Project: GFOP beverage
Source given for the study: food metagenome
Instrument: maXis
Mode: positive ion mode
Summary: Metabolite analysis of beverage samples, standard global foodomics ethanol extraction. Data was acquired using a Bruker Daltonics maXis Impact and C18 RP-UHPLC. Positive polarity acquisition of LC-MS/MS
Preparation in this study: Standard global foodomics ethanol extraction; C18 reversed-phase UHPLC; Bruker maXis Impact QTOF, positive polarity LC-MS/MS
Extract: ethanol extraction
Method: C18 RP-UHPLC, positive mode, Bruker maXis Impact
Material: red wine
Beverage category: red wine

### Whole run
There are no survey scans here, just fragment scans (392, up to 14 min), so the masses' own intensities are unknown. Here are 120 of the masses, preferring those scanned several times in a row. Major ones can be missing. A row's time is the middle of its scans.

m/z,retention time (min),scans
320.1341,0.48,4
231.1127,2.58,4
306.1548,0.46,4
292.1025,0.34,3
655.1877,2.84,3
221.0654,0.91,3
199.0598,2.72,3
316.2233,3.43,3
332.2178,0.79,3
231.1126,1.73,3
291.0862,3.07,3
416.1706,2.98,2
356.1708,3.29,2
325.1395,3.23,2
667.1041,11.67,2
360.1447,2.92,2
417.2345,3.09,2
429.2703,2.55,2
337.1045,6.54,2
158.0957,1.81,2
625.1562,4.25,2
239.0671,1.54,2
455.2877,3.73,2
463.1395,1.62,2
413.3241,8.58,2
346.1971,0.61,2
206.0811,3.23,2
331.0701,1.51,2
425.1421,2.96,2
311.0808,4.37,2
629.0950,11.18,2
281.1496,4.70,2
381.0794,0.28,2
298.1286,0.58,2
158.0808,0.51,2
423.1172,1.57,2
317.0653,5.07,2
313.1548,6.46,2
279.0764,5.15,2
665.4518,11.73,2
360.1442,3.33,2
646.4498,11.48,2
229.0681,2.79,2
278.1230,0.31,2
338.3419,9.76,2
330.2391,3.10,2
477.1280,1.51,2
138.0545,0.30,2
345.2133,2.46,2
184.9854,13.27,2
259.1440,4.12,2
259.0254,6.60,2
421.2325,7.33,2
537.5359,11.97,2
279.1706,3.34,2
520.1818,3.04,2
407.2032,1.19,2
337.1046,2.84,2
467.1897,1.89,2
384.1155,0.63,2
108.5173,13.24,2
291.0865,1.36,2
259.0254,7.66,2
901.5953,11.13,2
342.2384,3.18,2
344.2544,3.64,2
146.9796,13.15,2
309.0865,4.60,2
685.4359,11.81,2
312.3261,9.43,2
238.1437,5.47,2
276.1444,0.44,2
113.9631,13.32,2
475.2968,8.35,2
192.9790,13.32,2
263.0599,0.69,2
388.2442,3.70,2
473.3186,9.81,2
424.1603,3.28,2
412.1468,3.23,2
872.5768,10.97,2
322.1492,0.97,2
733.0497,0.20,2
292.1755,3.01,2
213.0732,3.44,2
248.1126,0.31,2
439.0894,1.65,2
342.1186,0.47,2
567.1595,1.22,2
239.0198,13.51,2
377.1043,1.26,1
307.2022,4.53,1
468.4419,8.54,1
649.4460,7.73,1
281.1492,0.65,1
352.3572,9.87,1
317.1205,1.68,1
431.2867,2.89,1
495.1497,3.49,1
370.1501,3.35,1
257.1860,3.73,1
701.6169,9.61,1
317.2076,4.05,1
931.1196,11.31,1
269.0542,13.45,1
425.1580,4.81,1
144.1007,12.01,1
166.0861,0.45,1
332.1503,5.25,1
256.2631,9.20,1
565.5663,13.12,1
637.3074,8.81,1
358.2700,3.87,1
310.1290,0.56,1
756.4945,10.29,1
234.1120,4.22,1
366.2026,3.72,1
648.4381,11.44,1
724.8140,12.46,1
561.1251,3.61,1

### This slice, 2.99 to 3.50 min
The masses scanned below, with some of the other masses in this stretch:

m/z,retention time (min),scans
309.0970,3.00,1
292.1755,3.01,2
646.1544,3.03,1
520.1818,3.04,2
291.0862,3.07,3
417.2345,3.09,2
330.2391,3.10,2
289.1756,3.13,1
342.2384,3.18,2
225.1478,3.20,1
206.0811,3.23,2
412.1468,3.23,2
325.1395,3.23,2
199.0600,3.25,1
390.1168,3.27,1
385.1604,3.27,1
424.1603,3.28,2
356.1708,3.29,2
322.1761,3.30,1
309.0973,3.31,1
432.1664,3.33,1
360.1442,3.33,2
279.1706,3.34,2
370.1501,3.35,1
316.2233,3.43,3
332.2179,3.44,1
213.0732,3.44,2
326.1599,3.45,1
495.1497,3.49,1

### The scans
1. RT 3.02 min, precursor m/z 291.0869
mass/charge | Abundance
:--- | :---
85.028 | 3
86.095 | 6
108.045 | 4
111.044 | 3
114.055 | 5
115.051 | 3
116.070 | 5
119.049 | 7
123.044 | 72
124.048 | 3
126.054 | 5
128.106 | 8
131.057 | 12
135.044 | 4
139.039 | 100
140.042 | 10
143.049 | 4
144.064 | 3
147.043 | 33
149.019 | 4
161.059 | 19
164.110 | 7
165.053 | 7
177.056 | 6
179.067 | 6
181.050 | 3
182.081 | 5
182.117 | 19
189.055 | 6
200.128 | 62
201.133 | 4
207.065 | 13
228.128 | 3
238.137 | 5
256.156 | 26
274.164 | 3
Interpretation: Tentatively epicatechin, Oc1cc(O)c2c(c1)OC(c1ccc(O)c(O)c1)C(O)C2 (C15H14O6, [M+H]+).
Peak assignments: 207.065 C11H11O4+ (C4H4O2 lost); 189.055 C11H9O3+ (C4H6O3 lost); 165.053 C9H9O3+ (C6H6O3 lost); 161.059 C10H9O2+ (C5H6O4 lost); 147.043 C9H7O2+ (C6H8O4 lost); 139.039 C7H7O3+ (C8H8O3 lost); 135.044 C8H7O2+ (C7H8O4 lost); 123.044 C7H7O2+ (C8H8O4 lost); 119.049 C8H7O+ (C7H8O5 lost)
Candidates for C15H14O6 [M+H]+, with the chance of each: epicatechin, Oc1cc(O)c2c(c1)OC(c1ccc(O)c(O)c1)C(O)C2, p=56%; 3`,4,4`,5,7-Pentahydroxyflavan, Oc1cc(O)c2c(c1)OC(c1ccc(O)c(O)c1)CC2O, p=4%; not listed, p=40%

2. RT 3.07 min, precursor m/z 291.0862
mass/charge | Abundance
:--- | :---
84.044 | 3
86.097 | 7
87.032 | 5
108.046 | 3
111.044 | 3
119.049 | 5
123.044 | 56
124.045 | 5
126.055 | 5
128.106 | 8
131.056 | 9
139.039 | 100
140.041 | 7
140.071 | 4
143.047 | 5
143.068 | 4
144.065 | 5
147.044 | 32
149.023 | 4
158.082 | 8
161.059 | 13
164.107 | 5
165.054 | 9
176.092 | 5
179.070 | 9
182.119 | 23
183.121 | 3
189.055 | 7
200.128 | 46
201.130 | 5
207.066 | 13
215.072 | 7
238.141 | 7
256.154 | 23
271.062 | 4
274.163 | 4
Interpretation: Tentatively epicatechin, Oc1cc(O)c2c(c1)OC(c1ccc(O)c(O)c1)C(O)C2 (C15H14O6, [M+H]+).
Peak assignments: 179.070 C10H11O3+ (C5H4O3 lost); 165.054 C9H9O3+ (C6H6O3 lost); 161.059 C10H9O2+ (C5H6O4 lost); 149.023 C8H5O3+ (C7H10O3 lost); 147.044 C9H7O2+ (C6H8O4 lost); 139.039 C7H7O3+ (C8H8O3 lost); 123.044 C7H7O2+ (C8H8O4 lost); 119.049 C8H7O+ (C7H8O5 lost)
Candidates for C15H14O6 [M+H]+, with the chance of each: epicatechin, Oc1cc(O)c2c(c1)OC(c1ccc(O)c(O)c1)C(O)C2, p=56%; 3`,4,4`,5,7-Pentahydroxyflavan, Oc1cc(O)c2c(c1)OC(c1ccc(O)c(O)c1)CC2O, p=9%; not listed, p=35%

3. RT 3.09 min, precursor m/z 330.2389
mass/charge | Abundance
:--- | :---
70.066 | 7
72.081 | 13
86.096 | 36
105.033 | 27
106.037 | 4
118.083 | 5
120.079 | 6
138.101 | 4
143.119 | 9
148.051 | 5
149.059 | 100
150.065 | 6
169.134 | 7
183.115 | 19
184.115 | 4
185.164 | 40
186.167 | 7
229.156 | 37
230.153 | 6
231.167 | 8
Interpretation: Ion C16H32N3O4+, likely [M+H]+ of C16H31N3O4; structure open. This scan alone may not settle the call.
Peak assignments: 230.153 C15H20NO+; 229.156 C14H19N3+•; 185.164 C10H21N2O+ (C6H11NO3 lost); 169.134 C9H17N2O+ (C7H15NO3 lost); 149.059 C9H9O2+; 148.051 C7H6N3O+; 105.033 C7H5O+; 86.096 C5H12N+; 72.081 C4H10N+

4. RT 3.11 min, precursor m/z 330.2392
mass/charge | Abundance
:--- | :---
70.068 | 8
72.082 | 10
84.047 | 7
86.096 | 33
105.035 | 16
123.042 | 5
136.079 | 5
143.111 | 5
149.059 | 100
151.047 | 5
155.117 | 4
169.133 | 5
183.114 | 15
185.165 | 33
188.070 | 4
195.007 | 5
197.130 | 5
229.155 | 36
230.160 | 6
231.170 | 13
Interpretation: Ion C16H32N3O4+, likely [M+H]+ of C16H31N3O4; structure open. This scan alone may not settle the call.
Peak assignments: 231.170 C11H23N2O3+ (C5H9NO lost); 229.155 C11H21N2O3+ (C5H11NO lost); 185.165 C10H21N2O+ (C6H11NO3 lost); 169.133 C9H17N2O+ (C7H15NO3 lost); 149.059 C9H9O2+; 86.096 C5H12N+; 72.082 C4H10N+

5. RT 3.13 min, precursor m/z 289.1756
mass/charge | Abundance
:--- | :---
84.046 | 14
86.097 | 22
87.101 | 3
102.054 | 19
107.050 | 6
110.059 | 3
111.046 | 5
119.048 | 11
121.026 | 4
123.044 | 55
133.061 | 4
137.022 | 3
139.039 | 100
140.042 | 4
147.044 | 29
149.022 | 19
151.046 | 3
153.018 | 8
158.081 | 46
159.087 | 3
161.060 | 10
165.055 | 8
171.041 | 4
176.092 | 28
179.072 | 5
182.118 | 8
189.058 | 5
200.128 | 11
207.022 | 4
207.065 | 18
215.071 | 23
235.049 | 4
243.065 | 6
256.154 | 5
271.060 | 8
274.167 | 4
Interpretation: Ion C13H25N2O5+, likely [M+H]+ of C13H24N2O5; structure open. This scan alone may not settle the call.
Peak assignments: 200.128 C10H18NO3+ (C3H7NO2 lost); 176.092 C7H14NO4+ (C6H11NO lost); 161.060 C10H9O2+; 158.081 C7H12NO3+ (C6H13NO2 lost); 153.018 C7H5O4+; 149.022 C8H5O3+; 147.044 C9H7O2+; 139.039 C7H7O3+; 123.044 C7H7O2+; 119.048 C8H7O+; 102.054 C4H8NO2+ (C9H17NO3 lost); 86.097 C5H12N+

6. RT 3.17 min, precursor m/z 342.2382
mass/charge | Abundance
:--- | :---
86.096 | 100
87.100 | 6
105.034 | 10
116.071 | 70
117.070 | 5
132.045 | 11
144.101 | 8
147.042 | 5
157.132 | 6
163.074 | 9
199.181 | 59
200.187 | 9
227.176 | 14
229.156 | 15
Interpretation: [M+H]+ of C17H31N3O4; a weak lead is Ile-Ile-Pro, CCC(C)C(N)C(=O)NC(C(=O)N1CCCC1C(=O)O)C(C)CC or something close to it.
Peak assignments: 229.156 C14H19N3+•; 227.176 C12H23N2O2+ (C5H9NO2 lost); 199.181 C11H23N2O+ (C6H9NO3 lost); 144.101 C7H14NO2+ (C10H18N2O2 lost); 132.045 C8H6NO+; 117.070 C9H9+; 116.071 C5H10NO2+; 105.034 C7H5O+; 86.096 C5H12N+
Candidates for C17H31N3O4 [M+H]+, with the chance of each: Ile-Ile-Pro, CCC(C)C(N)C(=O)NC(C(=O)N1CCCC1C(=O)O)C(C)CC, p=25%; Ile-Leu-Pro, CCC(C)C(N)C(=O)NC(CC(C)C)C(=O)N1CCCC1C(=O)O, p=8%; Leu-Ile-Pro, CCC(C)C(NC(=O)C(N)CC(C)C)C(=O)N1CCCC1C(=O)O, p=5%; Leu-Leu-Pro, CC(C)CC(N)C(=O)NC(CC(C)C)C(=O)N1CCCC1C(=O)O, p=5%; not listed, p=57%

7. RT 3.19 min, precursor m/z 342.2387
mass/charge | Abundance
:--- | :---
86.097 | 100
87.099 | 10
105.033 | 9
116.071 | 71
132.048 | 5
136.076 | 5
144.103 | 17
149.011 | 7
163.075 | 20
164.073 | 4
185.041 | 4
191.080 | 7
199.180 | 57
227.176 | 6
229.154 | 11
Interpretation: [M+H]+ of C17H31N3O4; a weak lead is Ile-Ile-Pro, CCC(C)C(N)C(=O)NC(C(=O)N1CCCC1C(=O)O)C(C)CC or something close to it.
Peak assignments: 229.154 C11H21N2O3+ (C6H11NO lost); 227.176 C12H23N2O2+ (C5H9NO2 lost); 199.180 C11H23N2O+ (C6H9NO3 lost); 163.075 C10H11O2+; 136.076 C8H10NO+; 116.071 C5H10NO2+; 105.033 C7H5O+; 86.097 C5H12N+
Candidates for C17H31N3O4 [M+H]+, with the chance of each: Ile-Ile-Pro, CCC(C)C(N)C(=O)NC(C(=O)N1CCCC1C(=O)O)C(C)CC, p=6%; Ile-Leu-Pro, CCC(C)C(N)C(=O)NC(CC(C)C)C(=O)N1CCCC1C(=O)O, p=4%; not listed, p=90%

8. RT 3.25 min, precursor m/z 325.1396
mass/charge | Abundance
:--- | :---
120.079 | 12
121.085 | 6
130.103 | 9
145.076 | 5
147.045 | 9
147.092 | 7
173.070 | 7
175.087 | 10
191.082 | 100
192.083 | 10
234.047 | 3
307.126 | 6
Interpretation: Tentative composition C15H21N2O6+. This spectrum alone may not be enough to confirm it.
Peak assignments: 191.082 C10H11N2O2+ (C5H10O4 lost); 147.092 C9H11N2+ (C6H10O6 lost); 145.076 C9H9N2+ (C6H12O6 lost); 121.085 C5H13O3+
Candidates for C15H20N2O6 [M+H]+, with the chance of each: Quinoxalinedione + 2Methyl +, Cc1cc2[nH]c(=O)c(=O)n(CC(O)C(O)C(O)CO)c2cc1C, p=40%; not listed, p=60%

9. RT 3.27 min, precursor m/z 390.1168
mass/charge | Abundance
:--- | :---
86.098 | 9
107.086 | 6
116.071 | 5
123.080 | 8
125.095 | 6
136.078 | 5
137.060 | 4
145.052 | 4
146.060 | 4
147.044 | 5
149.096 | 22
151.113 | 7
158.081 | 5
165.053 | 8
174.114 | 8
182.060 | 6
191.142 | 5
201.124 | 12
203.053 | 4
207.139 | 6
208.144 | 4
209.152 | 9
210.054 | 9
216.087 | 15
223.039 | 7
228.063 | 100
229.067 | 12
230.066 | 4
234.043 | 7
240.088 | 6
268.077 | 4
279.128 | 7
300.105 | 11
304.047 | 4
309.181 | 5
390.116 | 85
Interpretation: Ion C17H21NNaO8+, likely [M+Na]+ of C17H21NO8; structure open.
Peak assignments: 390.116 C17H21NNaO8+ precursor; 268.077 C10H15NNaO6+ (C7H6O2 lost); 228.063 C11H11NNaO3+ (C6H10O5 lost); 216.087 C9H14NO5+ (C8H7NaO3 lost); 210.054 C13H8NO2+; 203.053 C6H12NaO6+ (C11H9NO2 lost); 201.124 C12H18NaO+ (C5H3NO7 lost); 191.142 C13H19O+ (C4H2NNaO7 lost); 182.060 C12H8NO+; 165.053 C9H9O3+; 158.081 C7H12NO3+; 149.096 C10H13O+; 147.044 C9H7O2+; 146.060 C9H8NO+; 137.060 C8H9O2+; 125.095 C8H13O+; 123.080 C8H11O+; 116.071 C5H10NO2+; 107.086 C8H11+
Candidates for C17H21NO8 [M+Na]+, with the chance of each: O=C(O)C(Cc1c[nH]c2ccccc12)OC1OC(CO)C(O)C(O)C1O (in silico), p=15%; not listed, p=85%

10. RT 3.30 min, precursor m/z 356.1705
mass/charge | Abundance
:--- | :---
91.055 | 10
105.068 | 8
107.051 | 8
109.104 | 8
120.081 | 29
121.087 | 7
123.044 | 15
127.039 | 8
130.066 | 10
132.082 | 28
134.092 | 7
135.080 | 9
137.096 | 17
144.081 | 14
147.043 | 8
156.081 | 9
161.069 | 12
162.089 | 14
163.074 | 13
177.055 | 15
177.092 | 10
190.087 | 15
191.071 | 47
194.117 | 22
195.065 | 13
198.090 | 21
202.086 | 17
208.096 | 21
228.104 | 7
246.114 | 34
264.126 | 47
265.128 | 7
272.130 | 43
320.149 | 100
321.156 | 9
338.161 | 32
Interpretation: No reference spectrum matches. No formula scored well. Mass differences fit 2 H2O to 320.149, C6H10O5 to 194.117. Fragments with one fitting formula: 137.096 C9H13O+, 127.039 C6H7O3+, 120.081 C8H10N+. Commonly read as 120.081 (phenylalanine immonium), though other structures fit.

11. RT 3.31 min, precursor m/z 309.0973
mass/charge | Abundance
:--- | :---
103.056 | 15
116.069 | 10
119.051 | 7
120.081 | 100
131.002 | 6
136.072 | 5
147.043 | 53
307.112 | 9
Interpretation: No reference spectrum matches. No formula scored well. Mass differences fit C6H10O5 to 147.043. Fragments with one fitting formula: 120.081 C8H10N+. Commonly read as 120.081 (phenylalanine immonium), though other structures fit.

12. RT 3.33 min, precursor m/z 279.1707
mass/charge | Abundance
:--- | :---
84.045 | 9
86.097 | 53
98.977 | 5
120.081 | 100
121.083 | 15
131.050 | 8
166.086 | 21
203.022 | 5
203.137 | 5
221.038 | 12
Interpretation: [M+H]+ of C15H22N2O3; a weak lead is H-Phe-Leu-OH, CC(C)CC(NC(=O)C(N)Cc1ccccc1)C(=O)O or something close to it.
Peak assignments: 166.086 C9H12NO2+ (C6H11NO lost); 131.050 C9H7O+ (C6H16N2O2 lost); 120.081 C8H10N+ (C7H13NO3 lost); 86.097 C5H12N+ (C10H11NO3 lost); 84.045 C4H6NO+ (C11H17NO2 lost)

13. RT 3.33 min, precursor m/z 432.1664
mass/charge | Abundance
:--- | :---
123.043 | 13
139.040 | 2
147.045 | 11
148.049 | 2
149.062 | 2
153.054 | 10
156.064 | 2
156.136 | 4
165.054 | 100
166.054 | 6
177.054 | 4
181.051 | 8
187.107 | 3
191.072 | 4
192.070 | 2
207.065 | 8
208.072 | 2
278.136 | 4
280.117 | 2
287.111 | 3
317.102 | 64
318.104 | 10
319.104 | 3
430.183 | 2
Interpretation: Tentative composition C22H26NO8+.
Peak assignments: 317.102 C17H17O6+ (C5H9NO2 lost); 207.065 C11H11O4+; 165.054 C9H9O3+; 153.054 C8H9O3+; 123.043 C7H7O2+

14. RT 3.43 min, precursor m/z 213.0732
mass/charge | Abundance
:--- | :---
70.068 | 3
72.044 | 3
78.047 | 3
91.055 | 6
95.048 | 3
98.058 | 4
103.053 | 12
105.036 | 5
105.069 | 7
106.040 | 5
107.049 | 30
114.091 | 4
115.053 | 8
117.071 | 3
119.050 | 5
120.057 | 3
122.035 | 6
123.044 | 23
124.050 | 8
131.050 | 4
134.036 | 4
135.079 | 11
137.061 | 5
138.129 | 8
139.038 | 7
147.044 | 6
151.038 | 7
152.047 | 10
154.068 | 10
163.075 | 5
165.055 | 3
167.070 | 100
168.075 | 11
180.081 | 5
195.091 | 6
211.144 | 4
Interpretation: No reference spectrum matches. No formula scored well. Fragments with one fitting formula: 115.053 C9H7+, 105.069 C8H9+, 103.053 C8H7+.

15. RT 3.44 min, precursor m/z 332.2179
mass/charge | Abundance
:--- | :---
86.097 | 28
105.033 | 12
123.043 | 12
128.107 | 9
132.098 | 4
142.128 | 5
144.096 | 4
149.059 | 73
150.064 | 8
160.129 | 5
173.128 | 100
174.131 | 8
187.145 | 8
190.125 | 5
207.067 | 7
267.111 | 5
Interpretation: Ion C15H30N3O5+, likely [M+H]+ of C15H29N3O5; structure open. This scan alone may not settle the call.
Peak assignments: 173.128 C8H17N2O2+ (C7H13NO3 lost); 149.059 C9H9O2+; 128.107 C7H14NO+; 123.043 C5H5N3O+•; 105.033 C7H5O+; 86.097 C5H12N+
Candidates for C15H29N3O5 [M+H]+, with the chance of each: Ser-Leu-Leu, CC(C)CC(NC(=O)C(CC(C)C)NC(=O)C(N)CO)C(=O)O, p=14%; Ser-Ile-Leu, CCC(C)C(NC(=O)C(N)CO)C(=O)NC(CC(C)C)C(=O)O, p=4%; Ser-Leu-Ile, CCC(C)C(NC(=O)C(CC(C)C)NC(=O)C(N)CO)C(=O)O, p=4%; Ser-Ile-Ile, CCC(C)C(NC(=O)C(NC(=O)C(N)CO)C(C)CC)C(=O)O, p=3%; not listed, p=75%

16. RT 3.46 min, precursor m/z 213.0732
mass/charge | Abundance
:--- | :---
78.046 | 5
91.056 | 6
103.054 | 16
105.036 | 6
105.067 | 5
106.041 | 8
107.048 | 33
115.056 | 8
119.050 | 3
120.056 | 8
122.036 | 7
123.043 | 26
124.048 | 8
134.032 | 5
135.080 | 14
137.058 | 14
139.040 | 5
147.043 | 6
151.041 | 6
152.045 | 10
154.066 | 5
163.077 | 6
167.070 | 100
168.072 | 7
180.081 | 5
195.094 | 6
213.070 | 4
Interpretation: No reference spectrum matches. No formula scored well. Fragments with one fitting formula: 103.054 C8H7+.

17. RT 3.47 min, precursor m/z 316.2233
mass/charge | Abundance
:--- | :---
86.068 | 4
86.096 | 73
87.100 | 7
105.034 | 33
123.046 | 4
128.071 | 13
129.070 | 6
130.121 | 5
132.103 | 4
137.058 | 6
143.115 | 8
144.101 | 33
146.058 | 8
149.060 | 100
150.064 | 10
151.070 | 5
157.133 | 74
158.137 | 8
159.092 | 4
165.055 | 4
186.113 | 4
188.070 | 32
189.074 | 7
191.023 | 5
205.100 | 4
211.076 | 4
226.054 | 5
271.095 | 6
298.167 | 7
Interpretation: Tentative composition C15H30N3O4+.
Peak assignments: 186.113 C9H16NO3+ (C6H14N2O lost); 159.092 C10H11N2+; 157.133 C8H17N2O+ (C7H13NO3 lost); 151.070 C4H11N2O4+ (C11H19N lost); 149.060 C9H9O2+; 144.101 C7H14NO2+ (C8H16N2O2 lost); 129.070 C10H9+; 128.071 C6H10NO2+ (C9H20N2O2 lost); 105.034 C7H5O+; 86.096 C5H12N+

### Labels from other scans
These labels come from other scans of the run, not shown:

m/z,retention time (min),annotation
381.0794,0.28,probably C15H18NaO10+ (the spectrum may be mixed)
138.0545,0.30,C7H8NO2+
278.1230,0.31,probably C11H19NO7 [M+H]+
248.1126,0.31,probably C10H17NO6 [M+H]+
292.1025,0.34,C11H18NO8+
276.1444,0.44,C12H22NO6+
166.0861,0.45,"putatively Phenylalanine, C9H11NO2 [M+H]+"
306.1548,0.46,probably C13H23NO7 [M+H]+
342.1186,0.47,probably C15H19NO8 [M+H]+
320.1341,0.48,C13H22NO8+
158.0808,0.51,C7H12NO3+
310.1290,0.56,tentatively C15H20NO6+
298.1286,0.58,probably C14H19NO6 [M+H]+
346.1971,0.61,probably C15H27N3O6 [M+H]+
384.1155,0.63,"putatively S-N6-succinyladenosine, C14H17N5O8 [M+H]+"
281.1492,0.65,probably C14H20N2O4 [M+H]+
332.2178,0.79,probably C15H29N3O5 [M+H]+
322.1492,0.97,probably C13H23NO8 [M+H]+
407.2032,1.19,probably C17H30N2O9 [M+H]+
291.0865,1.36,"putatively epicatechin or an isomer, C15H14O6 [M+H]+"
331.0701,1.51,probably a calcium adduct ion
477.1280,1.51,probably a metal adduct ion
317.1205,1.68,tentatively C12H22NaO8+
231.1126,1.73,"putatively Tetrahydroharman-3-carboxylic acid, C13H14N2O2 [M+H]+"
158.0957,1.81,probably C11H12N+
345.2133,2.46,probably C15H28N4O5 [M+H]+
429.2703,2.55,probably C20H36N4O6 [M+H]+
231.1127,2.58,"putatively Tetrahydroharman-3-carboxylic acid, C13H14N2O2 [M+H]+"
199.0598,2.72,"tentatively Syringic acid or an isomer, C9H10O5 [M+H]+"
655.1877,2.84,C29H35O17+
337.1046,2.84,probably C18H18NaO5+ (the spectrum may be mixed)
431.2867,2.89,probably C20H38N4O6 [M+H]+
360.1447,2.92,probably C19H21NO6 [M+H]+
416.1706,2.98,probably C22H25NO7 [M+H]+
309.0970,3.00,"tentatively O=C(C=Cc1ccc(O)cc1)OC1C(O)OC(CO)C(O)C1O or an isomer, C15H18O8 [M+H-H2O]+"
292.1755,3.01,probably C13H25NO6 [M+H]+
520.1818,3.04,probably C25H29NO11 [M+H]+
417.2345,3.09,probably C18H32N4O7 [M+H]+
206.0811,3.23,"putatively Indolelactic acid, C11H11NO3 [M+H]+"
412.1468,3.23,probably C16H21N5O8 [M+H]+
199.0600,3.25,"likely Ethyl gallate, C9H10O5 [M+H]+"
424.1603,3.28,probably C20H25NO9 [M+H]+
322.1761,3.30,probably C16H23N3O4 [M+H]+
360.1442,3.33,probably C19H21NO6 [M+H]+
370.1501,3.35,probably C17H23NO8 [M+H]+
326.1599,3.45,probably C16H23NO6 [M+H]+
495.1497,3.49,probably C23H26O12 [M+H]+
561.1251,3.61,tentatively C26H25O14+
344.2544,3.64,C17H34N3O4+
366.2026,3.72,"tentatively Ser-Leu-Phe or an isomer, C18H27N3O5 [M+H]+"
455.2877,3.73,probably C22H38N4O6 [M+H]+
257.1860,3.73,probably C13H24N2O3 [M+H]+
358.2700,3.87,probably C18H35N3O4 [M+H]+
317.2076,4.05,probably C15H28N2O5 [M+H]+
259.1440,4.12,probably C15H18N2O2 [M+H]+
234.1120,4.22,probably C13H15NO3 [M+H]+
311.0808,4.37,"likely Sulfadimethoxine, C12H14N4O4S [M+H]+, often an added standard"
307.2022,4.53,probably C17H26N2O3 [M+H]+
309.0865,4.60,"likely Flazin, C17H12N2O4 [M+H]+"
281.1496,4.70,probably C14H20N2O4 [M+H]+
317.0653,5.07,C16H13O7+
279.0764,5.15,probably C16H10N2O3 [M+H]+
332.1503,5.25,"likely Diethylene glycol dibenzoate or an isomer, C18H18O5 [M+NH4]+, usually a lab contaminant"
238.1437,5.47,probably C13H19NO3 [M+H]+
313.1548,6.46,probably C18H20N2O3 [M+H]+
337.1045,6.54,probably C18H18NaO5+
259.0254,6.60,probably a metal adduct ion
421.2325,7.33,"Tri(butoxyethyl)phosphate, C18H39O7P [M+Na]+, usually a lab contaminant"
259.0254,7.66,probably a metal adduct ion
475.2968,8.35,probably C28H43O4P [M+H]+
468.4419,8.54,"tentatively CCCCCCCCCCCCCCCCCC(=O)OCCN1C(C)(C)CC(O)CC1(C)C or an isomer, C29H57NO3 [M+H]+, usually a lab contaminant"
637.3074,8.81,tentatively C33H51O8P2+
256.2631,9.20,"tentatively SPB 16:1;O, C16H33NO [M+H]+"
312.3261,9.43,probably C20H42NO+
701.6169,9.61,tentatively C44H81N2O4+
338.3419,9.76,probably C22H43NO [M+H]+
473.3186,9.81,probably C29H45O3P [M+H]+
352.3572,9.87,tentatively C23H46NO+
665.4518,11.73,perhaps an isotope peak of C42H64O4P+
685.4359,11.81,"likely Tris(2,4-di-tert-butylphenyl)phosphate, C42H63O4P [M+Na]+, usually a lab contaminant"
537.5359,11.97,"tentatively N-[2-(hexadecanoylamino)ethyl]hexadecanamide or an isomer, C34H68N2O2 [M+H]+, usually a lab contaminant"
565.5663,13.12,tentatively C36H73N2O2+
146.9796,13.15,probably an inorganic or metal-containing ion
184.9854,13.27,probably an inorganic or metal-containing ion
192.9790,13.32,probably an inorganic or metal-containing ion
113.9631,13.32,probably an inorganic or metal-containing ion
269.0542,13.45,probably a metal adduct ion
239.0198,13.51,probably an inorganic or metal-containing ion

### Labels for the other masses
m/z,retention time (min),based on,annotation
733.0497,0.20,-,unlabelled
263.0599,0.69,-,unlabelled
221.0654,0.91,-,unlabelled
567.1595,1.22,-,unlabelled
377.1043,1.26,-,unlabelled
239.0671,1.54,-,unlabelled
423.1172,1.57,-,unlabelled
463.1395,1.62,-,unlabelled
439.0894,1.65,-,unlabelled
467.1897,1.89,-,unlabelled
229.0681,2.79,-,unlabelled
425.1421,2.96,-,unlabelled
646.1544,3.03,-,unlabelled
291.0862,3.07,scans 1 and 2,"tentatively epicatechin, C15H14O6 [M+H]+"
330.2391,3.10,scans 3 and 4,probably C16H31N3O4 [M+H]+
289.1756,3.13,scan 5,probably C13H24N2O5 [M+H]+
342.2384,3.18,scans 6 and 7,"tentatively Ile-Ile-Pro or an isomer, C17H31N3O4 [M+H]+"
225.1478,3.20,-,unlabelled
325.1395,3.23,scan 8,tentatively C15H21N2O6+
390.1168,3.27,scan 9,probably C17H21NO8 [M+Na]+
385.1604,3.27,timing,probably [M+NH4]+ of the molecule that gives 390.1168 (C17H21NO8)
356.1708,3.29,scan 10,unlabelled
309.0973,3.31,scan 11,unlabelled
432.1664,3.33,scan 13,tentatively C22H26NO8+
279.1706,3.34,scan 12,"tentatively H-Phe-Leu-OH or an isomer, C15H22N2O3 [M+H]+"
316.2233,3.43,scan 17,tentatively C15H30N3O4+
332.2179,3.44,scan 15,probably C15H29N3O5 [M+H]+
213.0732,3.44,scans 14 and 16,unlabelled
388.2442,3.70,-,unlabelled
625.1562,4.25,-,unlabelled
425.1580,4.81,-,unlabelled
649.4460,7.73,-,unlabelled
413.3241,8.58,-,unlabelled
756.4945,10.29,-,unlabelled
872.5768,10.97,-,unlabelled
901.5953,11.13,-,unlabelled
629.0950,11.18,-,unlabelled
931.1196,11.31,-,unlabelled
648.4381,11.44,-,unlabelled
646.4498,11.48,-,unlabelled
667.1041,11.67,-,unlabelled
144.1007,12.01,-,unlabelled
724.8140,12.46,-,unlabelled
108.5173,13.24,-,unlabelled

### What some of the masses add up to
- At 3.27 min, 2 masses probably come from one molecule, C17H21NO8: 390.1168 [M+Na]+ and 385.1604 [M+NH4]+.